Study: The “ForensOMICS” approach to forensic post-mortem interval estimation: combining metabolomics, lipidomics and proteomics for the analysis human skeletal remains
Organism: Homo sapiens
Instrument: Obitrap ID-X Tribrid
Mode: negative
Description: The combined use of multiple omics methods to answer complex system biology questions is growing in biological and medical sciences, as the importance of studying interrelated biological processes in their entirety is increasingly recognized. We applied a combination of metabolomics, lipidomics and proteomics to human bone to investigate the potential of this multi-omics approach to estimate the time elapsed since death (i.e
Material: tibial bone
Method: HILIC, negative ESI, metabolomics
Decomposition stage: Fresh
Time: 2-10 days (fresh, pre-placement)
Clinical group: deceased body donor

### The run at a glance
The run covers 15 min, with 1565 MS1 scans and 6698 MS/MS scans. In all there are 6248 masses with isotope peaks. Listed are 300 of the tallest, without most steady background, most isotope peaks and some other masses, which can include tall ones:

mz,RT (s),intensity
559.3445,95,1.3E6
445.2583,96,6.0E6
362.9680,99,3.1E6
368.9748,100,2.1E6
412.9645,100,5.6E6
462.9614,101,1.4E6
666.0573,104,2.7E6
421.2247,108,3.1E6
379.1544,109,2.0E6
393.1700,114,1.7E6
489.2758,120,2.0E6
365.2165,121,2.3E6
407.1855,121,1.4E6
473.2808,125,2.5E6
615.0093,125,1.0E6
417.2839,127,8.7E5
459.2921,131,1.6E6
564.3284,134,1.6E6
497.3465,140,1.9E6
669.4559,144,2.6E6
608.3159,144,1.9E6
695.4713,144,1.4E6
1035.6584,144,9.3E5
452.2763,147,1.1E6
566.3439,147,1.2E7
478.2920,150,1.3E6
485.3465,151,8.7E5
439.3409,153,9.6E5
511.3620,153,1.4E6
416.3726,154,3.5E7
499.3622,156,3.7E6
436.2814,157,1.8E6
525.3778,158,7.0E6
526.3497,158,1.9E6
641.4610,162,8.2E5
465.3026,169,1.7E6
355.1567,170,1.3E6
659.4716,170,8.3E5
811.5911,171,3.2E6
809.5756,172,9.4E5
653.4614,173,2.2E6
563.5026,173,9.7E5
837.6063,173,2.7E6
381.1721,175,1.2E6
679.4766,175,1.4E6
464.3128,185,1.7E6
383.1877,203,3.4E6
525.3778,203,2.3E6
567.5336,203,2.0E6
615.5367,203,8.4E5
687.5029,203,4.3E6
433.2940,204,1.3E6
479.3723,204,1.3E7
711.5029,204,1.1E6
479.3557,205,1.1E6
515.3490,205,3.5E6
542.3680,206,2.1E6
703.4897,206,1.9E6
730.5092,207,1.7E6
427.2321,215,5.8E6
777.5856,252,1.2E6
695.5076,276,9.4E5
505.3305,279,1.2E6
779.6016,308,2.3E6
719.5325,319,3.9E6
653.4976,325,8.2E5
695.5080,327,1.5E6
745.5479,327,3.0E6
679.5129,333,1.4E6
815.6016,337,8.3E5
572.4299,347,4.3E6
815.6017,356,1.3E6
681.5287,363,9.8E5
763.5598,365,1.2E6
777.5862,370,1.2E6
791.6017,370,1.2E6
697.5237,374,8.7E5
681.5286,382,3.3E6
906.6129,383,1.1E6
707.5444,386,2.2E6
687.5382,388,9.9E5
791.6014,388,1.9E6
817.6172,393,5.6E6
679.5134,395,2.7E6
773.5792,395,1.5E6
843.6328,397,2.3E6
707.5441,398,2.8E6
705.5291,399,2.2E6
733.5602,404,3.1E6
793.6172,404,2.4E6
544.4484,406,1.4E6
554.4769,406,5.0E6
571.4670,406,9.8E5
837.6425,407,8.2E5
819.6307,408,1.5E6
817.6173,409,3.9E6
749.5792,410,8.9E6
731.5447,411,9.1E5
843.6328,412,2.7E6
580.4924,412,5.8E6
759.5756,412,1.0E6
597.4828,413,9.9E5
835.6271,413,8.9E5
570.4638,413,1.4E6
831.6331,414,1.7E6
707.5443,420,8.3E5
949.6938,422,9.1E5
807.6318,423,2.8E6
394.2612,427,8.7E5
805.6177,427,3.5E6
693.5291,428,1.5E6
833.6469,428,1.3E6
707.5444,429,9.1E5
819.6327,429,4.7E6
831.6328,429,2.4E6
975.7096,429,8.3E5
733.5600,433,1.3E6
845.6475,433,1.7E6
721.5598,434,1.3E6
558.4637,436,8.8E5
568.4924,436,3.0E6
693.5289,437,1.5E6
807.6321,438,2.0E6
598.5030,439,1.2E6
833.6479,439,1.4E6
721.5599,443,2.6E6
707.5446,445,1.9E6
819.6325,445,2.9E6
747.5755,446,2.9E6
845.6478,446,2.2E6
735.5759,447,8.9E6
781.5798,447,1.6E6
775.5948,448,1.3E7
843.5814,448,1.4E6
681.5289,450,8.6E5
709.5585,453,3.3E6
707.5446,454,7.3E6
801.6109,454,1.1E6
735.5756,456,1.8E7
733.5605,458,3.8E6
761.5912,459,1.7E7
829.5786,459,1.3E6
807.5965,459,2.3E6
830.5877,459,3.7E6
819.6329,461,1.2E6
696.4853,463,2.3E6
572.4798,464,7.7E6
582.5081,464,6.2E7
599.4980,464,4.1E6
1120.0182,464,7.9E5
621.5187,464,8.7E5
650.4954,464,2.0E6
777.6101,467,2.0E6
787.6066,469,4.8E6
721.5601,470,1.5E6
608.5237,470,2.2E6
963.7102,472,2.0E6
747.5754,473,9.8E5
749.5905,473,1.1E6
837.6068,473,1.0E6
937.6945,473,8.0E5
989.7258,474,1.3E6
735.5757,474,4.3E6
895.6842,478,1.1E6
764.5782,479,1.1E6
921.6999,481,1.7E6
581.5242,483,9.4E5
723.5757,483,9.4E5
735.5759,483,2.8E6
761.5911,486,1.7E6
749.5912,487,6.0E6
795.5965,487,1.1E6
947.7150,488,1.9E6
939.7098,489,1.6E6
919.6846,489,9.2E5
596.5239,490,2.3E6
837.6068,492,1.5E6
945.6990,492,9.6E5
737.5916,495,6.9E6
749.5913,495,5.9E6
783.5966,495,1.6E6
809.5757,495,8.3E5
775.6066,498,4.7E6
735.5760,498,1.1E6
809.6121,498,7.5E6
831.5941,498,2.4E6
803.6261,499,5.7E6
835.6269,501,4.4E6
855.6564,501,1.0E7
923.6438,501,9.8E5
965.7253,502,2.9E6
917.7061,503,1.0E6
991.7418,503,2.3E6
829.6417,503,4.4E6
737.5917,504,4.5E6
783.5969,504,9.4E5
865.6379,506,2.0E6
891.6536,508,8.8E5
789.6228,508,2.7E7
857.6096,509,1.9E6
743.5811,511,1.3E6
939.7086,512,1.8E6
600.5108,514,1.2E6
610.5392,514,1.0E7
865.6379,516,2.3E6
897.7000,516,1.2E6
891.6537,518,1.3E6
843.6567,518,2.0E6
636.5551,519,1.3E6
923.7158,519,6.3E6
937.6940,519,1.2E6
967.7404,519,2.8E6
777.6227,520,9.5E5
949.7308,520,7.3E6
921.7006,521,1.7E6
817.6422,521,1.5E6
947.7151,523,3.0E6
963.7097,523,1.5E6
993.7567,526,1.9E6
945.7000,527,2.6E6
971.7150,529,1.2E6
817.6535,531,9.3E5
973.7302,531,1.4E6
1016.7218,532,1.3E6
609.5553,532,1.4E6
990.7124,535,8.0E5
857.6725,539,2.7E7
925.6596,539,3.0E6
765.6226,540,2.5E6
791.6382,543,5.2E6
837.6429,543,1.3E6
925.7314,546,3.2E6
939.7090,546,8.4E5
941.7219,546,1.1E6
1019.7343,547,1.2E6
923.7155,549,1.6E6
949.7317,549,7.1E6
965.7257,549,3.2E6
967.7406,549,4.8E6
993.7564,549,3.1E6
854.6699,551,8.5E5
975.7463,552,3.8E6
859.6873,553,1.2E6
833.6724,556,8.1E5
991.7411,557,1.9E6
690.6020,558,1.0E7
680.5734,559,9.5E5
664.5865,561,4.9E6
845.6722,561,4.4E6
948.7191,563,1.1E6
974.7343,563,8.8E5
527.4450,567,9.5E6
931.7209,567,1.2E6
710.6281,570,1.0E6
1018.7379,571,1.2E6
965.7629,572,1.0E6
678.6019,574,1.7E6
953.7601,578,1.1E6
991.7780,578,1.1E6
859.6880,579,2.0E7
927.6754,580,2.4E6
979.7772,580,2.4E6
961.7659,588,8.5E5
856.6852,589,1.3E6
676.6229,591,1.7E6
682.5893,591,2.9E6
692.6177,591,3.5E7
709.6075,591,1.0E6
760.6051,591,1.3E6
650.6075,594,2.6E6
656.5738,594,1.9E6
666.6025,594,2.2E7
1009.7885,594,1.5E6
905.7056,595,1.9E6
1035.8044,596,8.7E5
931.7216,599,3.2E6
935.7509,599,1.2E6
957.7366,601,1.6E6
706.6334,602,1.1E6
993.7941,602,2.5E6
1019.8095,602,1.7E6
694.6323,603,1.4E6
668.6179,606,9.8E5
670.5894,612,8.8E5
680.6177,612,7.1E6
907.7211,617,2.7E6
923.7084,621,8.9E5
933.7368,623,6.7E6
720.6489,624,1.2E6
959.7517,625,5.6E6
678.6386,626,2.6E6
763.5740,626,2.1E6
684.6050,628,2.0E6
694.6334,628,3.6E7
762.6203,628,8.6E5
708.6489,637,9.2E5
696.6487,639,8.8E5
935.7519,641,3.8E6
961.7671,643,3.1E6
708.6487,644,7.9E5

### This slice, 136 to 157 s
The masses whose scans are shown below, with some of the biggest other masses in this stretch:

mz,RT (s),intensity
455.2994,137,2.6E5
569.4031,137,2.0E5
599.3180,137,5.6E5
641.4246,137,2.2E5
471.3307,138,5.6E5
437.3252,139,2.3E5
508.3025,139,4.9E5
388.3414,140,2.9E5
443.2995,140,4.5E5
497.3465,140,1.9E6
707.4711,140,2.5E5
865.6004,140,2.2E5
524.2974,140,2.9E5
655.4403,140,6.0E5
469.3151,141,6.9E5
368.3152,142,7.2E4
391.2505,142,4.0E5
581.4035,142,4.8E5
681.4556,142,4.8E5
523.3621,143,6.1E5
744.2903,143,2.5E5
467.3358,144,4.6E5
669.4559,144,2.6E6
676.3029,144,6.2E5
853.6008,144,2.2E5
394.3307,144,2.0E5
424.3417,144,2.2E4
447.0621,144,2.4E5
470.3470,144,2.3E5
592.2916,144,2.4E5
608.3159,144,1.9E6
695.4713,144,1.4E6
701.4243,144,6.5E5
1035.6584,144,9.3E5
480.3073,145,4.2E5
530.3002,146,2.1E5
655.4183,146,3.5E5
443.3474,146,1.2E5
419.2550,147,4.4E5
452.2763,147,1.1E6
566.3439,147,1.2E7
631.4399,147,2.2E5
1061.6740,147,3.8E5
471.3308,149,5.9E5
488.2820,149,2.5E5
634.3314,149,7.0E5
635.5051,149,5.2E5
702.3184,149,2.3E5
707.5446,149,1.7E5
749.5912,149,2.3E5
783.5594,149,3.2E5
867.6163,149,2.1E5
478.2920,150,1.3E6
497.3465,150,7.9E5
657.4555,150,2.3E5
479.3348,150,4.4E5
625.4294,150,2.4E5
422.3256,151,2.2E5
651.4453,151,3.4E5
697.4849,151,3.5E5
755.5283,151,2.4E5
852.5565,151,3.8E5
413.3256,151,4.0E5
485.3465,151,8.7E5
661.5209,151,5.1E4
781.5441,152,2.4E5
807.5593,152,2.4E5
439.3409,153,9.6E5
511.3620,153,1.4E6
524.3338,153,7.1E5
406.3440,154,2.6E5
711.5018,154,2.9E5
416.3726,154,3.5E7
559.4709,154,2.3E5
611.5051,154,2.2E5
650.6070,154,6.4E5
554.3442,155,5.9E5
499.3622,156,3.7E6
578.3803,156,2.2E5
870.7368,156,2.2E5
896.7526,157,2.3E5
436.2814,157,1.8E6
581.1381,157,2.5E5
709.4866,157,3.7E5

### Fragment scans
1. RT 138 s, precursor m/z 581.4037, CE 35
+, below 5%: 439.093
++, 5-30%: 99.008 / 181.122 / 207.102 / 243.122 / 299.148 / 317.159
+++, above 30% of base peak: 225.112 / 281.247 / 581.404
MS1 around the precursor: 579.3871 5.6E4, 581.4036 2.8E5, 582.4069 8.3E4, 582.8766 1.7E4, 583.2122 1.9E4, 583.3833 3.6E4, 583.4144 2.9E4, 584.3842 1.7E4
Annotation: Likely formula C33H58O8 ([M-H]-, ion C33H57O8-). Estimated probability 0.99.
Assigned peaks: 581.404 precursor; 317.159 C15H25O7-; 299.148 C15H23O6-; 281.247 C18H33O2-; 243.122 C12H19O5-; 225.112 C12H17O4-; 207.102 C12H15O3-; 181.122 C11H17O2-; 99.008 C4H3O3-

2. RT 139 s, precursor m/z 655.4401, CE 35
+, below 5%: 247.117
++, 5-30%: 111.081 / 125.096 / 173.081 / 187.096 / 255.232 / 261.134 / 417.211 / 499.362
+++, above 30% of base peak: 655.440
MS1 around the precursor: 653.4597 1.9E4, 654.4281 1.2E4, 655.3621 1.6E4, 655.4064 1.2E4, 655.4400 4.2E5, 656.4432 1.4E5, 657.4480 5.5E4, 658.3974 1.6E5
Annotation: The ion is C36H63O10-. Estimated probability 0.99. Class: Glycerolipids.
Assigned peaks: 655.440 precursor; 499.362 C28H51O7-; 417.211 C20H33O9-; 261.134 C12H21O6-; 255.232 C16H31O2-; 247.117 C11H19O6-; 187.096 C9H15O4-; 173.081 C8H13O4-; 125.096 C8H13O-; 111.081 C7H11O-

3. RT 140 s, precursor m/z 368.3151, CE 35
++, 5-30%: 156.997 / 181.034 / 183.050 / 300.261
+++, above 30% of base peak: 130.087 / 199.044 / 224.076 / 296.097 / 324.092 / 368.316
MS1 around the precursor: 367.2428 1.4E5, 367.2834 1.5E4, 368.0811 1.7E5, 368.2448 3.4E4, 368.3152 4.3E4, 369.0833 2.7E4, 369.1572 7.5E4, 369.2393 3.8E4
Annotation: The ion is C22H42NO3-. This scan alone may not settle the call. Some main peaks are unassigned, so the spectrum may be mixed. The spectrum may be mixed.

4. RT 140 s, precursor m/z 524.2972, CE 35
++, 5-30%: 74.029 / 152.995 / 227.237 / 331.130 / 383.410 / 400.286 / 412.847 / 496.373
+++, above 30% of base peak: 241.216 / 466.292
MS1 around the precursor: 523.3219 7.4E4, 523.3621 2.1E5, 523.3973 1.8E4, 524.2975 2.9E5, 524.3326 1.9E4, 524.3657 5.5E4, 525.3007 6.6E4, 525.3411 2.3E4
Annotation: Tentatively the lipid LPS 18:0 (C24H48NO9P, [M-H]-). This scan alone may not settle the call. Estimated probability 0.67.
Assigned peaks: 466.292 C22H45NO7P- (loss of C2H2O2); 241.216 C15H29O2-; 227.237 C15H31O-; 152.995 C3H6O5P-

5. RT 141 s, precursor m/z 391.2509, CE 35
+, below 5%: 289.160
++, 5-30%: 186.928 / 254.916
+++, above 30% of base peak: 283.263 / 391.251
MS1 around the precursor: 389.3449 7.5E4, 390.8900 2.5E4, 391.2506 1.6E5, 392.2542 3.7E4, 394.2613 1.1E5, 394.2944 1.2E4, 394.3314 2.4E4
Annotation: Likely formula C20H40O5S ([M-H]-, ion C20H39O5S-). Estimated probability 0.73.
Assigned peaks: 391.251 precursor; 283.263 C18H35O2-
Possible structures for C20H40O5S [M-H]- (probability): 2-octadecanoyloxyethanesulfonic acid, CCCCCCCCCCCCCCCCCC(=O)OCCS(=O)(=O)O (31%); none of these (69%)

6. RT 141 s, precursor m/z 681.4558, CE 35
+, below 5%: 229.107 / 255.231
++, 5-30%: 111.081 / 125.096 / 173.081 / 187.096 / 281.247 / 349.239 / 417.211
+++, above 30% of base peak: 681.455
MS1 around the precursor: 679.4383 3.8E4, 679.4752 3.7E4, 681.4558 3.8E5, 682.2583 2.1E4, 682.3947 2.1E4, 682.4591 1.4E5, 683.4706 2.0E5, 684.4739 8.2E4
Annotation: Tentative composition C38H65O10-.
Assigned peaks: 681.455 precursor; 417.211 C20H33O9-; 281.247 C18H33O2-; 255.231 C16H31O2-; 229.107 C11H17O5-; 187.096 C9H15O4-; 173.081 C8H13O4-; 125.096 C8H13O-; 111.081 C7H11O-

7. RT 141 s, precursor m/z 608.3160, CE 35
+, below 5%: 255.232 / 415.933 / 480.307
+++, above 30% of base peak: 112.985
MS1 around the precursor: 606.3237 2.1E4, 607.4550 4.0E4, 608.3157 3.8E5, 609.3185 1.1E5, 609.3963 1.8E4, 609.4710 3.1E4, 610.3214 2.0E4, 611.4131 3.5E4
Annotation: The ion is C26H52NNaO11P-. This ion alone may not settle the call. Estimated probability 0.96.
Assigned peaks: 480.307 C23H47NO7P-; 112.985 C2H2NaO4-

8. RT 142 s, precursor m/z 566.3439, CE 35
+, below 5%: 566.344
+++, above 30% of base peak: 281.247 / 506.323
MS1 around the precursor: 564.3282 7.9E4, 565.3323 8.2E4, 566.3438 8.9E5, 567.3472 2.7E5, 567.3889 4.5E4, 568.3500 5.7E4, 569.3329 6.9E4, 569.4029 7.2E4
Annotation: Likely formula C26H52NO7P ([M+HCOO]-, ion C27H53NO9P-). Estimated probability 0.99. Class: Glycerophospholipids.
Assigned peaks: 566.344 precursor; 506.323 C25H49NO7P- (loss of C2H4O2); 281.247 C18H33O2-

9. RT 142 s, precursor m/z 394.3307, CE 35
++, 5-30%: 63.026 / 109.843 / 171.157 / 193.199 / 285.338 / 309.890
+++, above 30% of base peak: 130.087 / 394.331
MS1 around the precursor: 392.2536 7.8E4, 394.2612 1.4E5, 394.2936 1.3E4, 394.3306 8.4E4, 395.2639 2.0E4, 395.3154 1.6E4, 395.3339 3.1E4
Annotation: Tentative composition C24H44NO3-. Estimated probability 0.59. The spectrum may be mixed.
Assigned peaks: 394.331 precursor; 130.087 C6H12NO2-

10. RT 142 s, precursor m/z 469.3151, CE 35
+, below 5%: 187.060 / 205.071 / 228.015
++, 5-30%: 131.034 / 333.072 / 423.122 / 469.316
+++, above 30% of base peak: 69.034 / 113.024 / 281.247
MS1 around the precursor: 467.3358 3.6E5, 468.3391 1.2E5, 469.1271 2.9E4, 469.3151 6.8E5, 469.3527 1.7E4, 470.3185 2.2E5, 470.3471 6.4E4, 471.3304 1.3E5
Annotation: Tentative composition C26H45O7-.
Assigned peaks: 469.316 precursor; 281.247 C18H33O2-; 205.071 C8H13O6-; 187.060 C8H11O5-; 131.034 C5H7O4-; 113.024 C5H5O3-; 69.034 C4H5O-

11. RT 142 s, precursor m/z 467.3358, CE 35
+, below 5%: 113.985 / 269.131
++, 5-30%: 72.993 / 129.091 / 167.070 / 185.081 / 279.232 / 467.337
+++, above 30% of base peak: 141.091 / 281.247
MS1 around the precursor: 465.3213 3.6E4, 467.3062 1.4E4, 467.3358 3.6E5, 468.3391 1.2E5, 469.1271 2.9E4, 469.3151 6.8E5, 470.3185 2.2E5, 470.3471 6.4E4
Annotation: Likely formula C27H48O6 ([M-H]-, ion C27H47O6-). Estimated probability 0.95.
Assigned peaks: 467.337 precursor; 281.247 C18H33O2-; 279.232 C18H31O2-; 185.081 C9H13O4-; 167.070 C9H11O3-; 141.091 C8H13O2-; 129.091 C7H13O2-; 72.993 C2HO3-

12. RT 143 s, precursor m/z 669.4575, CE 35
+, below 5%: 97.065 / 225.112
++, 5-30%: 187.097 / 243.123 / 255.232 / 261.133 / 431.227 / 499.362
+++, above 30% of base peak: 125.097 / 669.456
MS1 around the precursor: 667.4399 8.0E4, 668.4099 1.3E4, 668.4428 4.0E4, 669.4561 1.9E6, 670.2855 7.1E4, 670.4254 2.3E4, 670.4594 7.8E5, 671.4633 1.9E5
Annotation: Tentative composition C37H65O10-.
Assigned peaks: 669.456 precursor; 499.362 C28H51O7-; 431.227 C21H35O9-; 261.133 C12H21O6-; 255.232 C16H31O2-; 243.123 C12H19O5-; 187.097 C9H15O4-; 125.097 C8H13O-; 97.065 C6H9O-

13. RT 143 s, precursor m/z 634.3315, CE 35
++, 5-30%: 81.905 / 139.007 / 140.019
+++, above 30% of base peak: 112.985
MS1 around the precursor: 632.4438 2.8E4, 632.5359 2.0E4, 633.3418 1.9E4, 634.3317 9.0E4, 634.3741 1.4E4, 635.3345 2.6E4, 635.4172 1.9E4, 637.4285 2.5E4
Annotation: Comes out with scan 8, and the two masses fit one molecule, C26H52NO7P, as [M+HCOO]- there and [M+HCOO+HCOONa]- here. The ion is then C28H54NNaO11P-.
Assigned peaks: 140.019 C2H6NO6-; 112.985 C2H2NaO4-

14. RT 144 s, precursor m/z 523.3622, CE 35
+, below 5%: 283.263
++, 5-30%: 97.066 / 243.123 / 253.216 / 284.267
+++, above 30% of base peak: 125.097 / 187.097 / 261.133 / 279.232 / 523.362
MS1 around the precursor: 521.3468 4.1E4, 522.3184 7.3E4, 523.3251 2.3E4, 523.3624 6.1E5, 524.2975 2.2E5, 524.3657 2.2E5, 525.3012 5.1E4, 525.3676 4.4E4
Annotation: Tentative composition C30H51O7-.
Assigned peaks: 523.362 precursor; 283.263 C18H35O2-; 279.232 C18H31O2-; 261.133 C12H21O6-; 253.216 C16H29O2-; 243.123 C12H19O5-; 187.097 C9H15O4-; 125.097 C8H13O-; 97.066 C6H9O-

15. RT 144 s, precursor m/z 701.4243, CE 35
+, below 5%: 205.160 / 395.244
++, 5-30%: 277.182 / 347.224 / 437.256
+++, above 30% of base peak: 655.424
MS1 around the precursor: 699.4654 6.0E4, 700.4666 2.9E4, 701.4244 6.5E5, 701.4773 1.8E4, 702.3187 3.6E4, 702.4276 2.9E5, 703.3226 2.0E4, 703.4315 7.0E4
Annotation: Tentative composition C40H61O10-. This ion alone may not settle the call.

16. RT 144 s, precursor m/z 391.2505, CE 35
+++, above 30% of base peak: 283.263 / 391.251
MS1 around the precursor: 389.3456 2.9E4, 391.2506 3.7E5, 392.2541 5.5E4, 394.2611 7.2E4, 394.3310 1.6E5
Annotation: Tentative composition C20H39O5S-. Estimated probability 0.54.
Assigned peaks: 391.251 precursor; 283.263 C18H35O2-
Possible structures for C20H40O5S [M-H]- (probability): 2-octadecanoyloxyethanesulfonic acid, CCCCCCCCCCCCCCCCCC(=O)OCCS(=O)(=O)O (24%); 1-hydroxyethylsulfonyl octadecanoate, CCCCCCCCCCCCCCCCCC(=O)OS(=O)(=O)C(C)O (4%); none of these (72%)

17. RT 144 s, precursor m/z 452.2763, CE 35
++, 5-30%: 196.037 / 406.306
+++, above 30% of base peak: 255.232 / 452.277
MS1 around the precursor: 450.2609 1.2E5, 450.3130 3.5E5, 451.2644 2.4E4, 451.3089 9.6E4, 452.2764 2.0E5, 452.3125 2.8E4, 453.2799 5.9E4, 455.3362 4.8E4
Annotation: Level 3: LPE 16:0 | C21H44NO7P | [M-H]-. Branching and the place of the chain on the backbone are not determined.
Assigned peaks: 452.277 precursor; 255.232 C16H31O2-; 196.037 C5H11NO5P-

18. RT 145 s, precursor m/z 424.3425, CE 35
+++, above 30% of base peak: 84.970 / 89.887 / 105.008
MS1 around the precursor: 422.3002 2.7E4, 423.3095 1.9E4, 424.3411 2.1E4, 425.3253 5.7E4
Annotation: Tentative composition C25H46NO4-. This scan alone may not settle the call.

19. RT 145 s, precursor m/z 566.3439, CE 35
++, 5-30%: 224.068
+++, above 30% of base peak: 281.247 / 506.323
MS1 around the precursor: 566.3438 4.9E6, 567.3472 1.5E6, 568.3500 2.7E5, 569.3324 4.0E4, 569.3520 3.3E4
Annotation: Level 3: LPC 18:1 | C26H52NO7P | [M+HCOO]-. The chain is known only by its carbons and double bonds.
Assigned peaks: 506.323 C25H49NO7P- (loss of C2H4O2); 281.247 C18H33O2-; 224.068 C7H15NO5P-

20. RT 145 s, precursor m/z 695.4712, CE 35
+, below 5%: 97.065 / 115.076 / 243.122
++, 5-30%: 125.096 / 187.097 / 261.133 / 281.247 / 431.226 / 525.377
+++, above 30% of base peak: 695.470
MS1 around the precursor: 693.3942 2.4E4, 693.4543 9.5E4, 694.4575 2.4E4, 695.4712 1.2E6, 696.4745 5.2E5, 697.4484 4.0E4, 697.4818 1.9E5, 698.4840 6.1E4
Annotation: Tentative composition C39H67O10-. Estimated probability 0.86.
Assigned peaks: 695.470 precursor; 525.377 C30H53O7-; 431.226 C21H35O9-; 281.247 C18H33O2-; 261.133 C12H21O6-; 243.122 C12H19O5-; 187.097 C9H15O4-; 125.096 C8H13O-; 115.076 C6H11O2-; 97.065 C6H9O-

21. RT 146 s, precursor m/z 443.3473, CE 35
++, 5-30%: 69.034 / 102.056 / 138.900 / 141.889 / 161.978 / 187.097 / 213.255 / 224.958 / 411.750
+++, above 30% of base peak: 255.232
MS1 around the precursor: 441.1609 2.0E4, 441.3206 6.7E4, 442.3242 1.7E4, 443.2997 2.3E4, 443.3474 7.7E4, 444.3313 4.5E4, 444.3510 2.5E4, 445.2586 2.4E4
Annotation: Tentative composition C24H47N2O5-. Estimated probability 0.66.
Assigned peaks: 255.232 C16H31O2-; 187.097 C9H15O4-; 102.056 C4H8NO2-; 69.034 C4H5O-

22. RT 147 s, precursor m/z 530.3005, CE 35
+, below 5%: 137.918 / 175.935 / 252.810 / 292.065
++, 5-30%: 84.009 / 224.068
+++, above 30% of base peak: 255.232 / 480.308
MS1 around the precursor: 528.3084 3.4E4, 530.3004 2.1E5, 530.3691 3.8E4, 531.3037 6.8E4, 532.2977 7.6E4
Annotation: The ion is C24H50ClNO7P-. Estimated probability 0.99.
Assigned peaks: 255.232 C16H31O2-; 84.009 C3H2NO2-

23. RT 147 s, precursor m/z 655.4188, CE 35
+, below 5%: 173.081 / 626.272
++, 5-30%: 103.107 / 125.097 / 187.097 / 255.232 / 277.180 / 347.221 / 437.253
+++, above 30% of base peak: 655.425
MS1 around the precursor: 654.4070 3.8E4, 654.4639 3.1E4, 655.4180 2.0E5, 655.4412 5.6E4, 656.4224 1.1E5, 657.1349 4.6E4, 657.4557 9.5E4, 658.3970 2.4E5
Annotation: Unassigned.

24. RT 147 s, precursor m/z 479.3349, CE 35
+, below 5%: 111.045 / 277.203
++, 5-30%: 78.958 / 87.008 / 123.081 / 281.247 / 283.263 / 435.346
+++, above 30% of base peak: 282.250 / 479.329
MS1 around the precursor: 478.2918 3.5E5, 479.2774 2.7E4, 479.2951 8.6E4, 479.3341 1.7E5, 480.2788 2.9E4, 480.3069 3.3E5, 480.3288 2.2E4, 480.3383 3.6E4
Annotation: Unknown.

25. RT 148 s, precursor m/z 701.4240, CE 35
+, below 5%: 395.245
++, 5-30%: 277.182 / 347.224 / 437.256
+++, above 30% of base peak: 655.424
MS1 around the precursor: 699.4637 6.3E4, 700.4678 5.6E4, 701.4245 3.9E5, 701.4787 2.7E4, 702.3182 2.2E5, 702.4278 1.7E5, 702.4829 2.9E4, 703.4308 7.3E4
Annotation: Tentative composition C40H61O10-. This ion alone may not settle the call.

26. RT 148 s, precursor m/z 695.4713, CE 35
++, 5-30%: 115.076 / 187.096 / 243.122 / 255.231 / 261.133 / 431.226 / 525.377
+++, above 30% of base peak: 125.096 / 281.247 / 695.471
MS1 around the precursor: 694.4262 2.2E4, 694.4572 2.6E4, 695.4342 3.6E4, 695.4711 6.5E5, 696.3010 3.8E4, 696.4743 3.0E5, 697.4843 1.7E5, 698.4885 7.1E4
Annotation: Tentative composition C39H67O10-. Estimated probability 0.86. Class: Glycerolipids.
Assigned peaks: 695.471 precursor; 525.377 C30H53O7-; 431.226 C21H35O9-; 281.247 C18H33O2-; 261.133 C12H21O6-; 255.231 C16H31O2-; 243.122 C12H19O5-; 187.096 C9H15O4-; 125.096 C8H13O-; 115.076 C6H11O2-

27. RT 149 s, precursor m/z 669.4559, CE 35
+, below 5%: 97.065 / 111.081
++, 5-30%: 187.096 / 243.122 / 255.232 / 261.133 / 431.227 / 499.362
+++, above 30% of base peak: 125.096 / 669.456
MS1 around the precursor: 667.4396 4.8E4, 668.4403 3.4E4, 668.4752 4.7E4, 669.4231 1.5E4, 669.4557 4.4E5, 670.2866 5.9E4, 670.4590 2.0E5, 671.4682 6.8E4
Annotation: Tentative composition C37H65O10-.
Assigned peaks: 669.456 precursor; 499.362 C28H51O7-; 431.227 C21H35O9-; 261.133 C12H21O6-; 255.232 C16H31O2-; 243.122 C12H19O5-; 187.096 C9H15O4-; 125.096 C8H13O-; 111.081 C7H11O-; 97.065 C6H9O-

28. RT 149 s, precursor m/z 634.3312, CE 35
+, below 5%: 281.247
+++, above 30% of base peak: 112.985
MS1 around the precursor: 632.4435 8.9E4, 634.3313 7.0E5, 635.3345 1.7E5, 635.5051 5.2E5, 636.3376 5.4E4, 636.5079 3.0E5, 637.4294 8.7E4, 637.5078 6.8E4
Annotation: Appears at about the same time as scan 19, and the two masses fit one molecule, C26H52NO7P, as [M+HCOO]- there and [M+HCOO+HCOONa]- here. The ion is then C28H54NNaO11P-.
Assigned peaks: 112.985 C2H2NaO4-

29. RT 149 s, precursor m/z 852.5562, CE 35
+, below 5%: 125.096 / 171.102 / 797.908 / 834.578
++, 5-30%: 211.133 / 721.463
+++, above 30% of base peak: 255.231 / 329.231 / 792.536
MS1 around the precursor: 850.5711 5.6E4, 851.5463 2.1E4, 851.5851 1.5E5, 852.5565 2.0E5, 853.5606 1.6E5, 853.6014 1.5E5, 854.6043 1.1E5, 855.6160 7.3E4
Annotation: Tentative composition C43H83NO13P-. Estimated probability 0.89. Class: Glycerophospholipids.
Assigned peaks: 792.536 C41H79NO11P- (loss of C2H4O2); 721.463 C37H70O11P-; 329.231 C18H33O5-; 255.231 C16H31O2-; 211.133 C12H19O3-

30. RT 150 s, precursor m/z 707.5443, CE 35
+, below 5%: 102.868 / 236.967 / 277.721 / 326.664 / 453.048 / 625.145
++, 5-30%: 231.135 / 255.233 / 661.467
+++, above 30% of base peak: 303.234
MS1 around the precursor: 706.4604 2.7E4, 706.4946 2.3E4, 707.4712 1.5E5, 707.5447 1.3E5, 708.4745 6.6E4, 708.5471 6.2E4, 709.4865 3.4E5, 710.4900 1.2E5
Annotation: Tentative composition C42H75O8-. The spectrum may be mixed.

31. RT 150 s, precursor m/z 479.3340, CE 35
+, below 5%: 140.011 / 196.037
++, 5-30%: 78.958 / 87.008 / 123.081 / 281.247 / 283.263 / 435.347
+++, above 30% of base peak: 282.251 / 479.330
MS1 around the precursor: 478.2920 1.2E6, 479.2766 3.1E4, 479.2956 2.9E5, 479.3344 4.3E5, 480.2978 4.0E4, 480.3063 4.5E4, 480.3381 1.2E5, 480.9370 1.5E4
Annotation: No confident match or formula.

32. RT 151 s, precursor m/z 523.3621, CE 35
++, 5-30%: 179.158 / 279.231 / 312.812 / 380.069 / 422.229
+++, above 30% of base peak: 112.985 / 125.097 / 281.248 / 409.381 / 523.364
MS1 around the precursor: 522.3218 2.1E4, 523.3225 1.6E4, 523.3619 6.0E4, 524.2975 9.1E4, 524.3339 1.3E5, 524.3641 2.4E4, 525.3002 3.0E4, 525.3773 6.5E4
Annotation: The ion is C30H51O7-. This scan alone may not settle the call.

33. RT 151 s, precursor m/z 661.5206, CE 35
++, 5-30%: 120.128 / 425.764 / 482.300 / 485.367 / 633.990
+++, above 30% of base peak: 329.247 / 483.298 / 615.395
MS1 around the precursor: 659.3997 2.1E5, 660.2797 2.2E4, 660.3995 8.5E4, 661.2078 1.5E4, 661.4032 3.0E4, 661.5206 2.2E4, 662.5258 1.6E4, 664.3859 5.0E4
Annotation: Tentative composition C44H69O4-. This scan alone may not settle the call. Some main peaks are unassigned, so the spectrum may be mixed. The spectrum may be mixed.

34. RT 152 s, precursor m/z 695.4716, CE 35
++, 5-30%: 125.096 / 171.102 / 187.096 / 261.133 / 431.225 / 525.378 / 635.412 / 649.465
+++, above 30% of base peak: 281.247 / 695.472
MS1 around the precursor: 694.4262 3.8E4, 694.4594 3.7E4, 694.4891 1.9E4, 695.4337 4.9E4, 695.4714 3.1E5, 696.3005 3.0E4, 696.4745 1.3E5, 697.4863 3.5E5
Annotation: Tentative composition C39H67O10-. Estimated probability 0.86. Class: Glycerolipids.
Assigned peaks: 695.472 precursor; 649.465 C38H65O8- (loss of CH2O2); 635.412 C36H59O9- (loss of C3H8O); 525.378 C30H53O7-; 431.225 C21H35O9-; 281.247 C18H33O2-; 261.133 C12H21O6-; 187.096 C9H15O4-; 171.102 C9H15O3-; 125.096 C8H13O-

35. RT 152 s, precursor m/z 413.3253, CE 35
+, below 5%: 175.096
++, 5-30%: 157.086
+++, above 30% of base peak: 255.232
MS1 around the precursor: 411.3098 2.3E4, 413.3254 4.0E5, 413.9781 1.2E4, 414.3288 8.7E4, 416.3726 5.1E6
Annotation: The ion is C24H45O5-. Estimated probability 0.98.
Assigned peaks: 255.232 C16H31O2-; 175.096 C8H15O4-; 157.086 C8H13O3-

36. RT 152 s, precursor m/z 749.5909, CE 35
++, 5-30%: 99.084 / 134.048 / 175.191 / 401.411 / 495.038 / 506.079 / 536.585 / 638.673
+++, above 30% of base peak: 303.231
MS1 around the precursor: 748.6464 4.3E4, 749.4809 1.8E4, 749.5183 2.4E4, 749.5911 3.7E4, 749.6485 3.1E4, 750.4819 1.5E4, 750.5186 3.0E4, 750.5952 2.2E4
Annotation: Tentative composition C45H81O8-. The spectrum may be mixed.

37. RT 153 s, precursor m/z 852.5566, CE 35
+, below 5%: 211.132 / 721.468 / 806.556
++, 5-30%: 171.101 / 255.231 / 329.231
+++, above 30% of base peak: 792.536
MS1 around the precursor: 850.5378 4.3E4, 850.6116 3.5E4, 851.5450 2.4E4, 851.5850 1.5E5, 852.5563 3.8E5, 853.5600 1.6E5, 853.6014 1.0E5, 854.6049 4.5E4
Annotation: Tentatively the lipid PC 34:1;O3 (C42H82NO11P, [M+HCOO]-). Estimated probability 0.54.
Assigned peaks: 792.536 C41H79NO11P- (loss of C2H4O2); 329.231 C18H33O5-; 255.231 C16H31O2-; 211.132 C12H19O3-; 171.101 C9H15O3-

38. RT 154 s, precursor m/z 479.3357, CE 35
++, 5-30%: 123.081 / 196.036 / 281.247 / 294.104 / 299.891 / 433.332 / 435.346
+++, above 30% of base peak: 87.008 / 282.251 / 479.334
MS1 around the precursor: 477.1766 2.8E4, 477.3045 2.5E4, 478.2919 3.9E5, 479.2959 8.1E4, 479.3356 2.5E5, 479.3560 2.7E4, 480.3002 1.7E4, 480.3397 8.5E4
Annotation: Tentative composition C28H47O6-. This scan alone may not settle the call. Estimated probability 0.86.
Assigned peaks: 479.334 precursor; 435.346 C27H47O4- (loss of CO2); 281.247 C18H33O2-; 123.081 C8H11O-; 87.008 C3H3O3-

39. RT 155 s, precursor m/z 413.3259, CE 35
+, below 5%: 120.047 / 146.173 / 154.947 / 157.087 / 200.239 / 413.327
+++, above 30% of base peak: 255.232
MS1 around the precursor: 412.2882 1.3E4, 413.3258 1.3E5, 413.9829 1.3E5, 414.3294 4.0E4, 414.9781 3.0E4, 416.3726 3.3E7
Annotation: Likely formula C24H46O5 ([M-H]-, ion C24H45O5-). Estimated probability 0.74.
Assigned peaks: 413.327 precursor; 255.232 C16H31O2-

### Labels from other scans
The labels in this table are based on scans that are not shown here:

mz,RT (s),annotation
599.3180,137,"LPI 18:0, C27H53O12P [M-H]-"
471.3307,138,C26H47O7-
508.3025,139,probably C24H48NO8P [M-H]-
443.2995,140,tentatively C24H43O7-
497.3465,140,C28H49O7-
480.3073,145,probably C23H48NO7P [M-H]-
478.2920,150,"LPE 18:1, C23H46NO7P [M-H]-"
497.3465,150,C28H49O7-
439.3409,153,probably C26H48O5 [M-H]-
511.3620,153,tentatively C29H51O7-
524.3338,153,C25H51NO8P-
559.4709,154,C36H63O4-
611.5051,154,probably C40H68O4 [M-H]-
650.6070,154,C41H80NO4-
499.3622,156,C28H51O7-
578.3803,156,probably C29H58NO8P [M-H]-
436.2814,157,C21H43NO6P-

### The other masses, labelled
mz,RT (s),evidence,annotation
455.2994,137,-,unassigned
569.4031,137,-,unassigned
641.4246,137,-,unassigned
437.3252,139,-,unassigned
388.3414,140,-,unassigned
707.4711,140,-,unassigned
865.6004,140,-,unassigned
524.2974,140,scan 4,"tentatively LPS 18:0, C24H48NO9P [M-H]-"
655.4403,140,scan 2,C36H63O10-
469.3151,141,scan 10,tentatively C26H45O7-
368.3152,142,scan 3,probably C22H42NO3- (the spectrum may be mixed)
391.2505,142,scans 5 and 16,probably C20H40O5S [M-H]-
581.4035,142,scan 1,probably C33H58O8 [M-H]-
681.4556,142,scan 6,tentatively C38H65O10-
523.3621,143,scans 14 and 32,tentatively C30H51O7-
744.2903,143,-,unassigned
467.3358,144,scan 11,probably C27H48O6 [M-H]-
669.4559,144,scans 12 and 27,tentatively C37H65O10-
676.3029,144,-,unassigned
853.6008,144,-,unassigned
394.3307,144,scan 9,tentatively C24H44NO3- (the spectrum may be mixed)
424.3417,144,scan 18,tentatively C25H46NO4-
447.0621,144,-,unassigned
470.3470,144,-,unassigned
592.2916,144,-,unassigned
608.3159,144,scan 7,probably C26H52NNaO11P-
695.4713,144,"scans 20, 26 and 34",tentatively C39H67O10-
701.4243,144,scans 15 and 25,tentatively C40H61O10-
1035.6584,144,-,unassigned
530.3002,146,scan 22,C24H50ClNO7P-
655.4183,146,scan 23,unassigned
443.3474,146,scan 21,tentatively C24H47N2O5-
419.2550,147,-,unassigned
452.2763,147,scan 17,"LPE 16:0, C21H44NO7P [M-H]-"
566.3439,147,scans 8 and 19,"LPC 18:1, C26H52NO7P [M+HCOO]-"
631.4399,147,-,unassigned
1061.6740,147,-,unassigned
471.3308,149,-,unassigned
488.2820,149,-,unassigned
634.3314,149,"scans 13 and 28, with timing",probably [M+HCOO+HCOONa]- of the molecule that gives 566.3439 (LPC 18:1)
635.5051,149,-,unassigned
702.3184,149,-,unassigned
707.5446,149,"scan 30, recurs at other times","tentatively C42H75O8- (the spectrum may be mixed) (perhaps background, or a peak's tail)"
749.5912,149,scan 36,tentatively C45H81O8- (the spectrum may be mixed)
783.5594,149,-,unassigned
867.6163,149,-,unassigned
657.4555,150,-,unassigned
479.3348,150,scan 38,tentatively C28H47O6-
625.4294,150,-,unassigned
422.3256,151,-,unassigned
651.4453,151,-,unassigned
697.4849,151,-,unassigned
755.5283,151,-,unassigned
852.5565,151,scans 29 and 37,"tentatively PC 34:1;O3, C42H82NO11P [M+HCOO]-"
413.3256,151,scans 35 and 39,probably C24H46O5 [M-H]-
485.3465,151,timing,probably [M+HCOO]- of the molecule that gives 439.3409 (C26H48O5)
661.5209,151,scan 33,tentatively C44H69O4- (the spectrum may be mixed)
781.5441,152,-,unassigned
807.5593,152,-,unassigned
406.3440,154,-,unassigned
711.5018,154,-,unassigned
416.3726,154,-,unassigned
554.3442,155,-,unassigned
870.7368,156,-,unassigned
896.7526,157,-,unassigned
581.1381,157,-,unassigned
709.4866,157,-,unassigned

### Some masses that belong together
- At 147 s, 2 masses probably come from one molecule, LPC 18:1 (C26H52NO7P): 566.3439 [M+HCOO]- and 634.3314 [M+HCOO+HCOONa]-.
- At 153 s, 2 masses probably come from one molecule, C26H48O5: 439.3409 [M-H]- and 485.3465 [M+HCOO]-.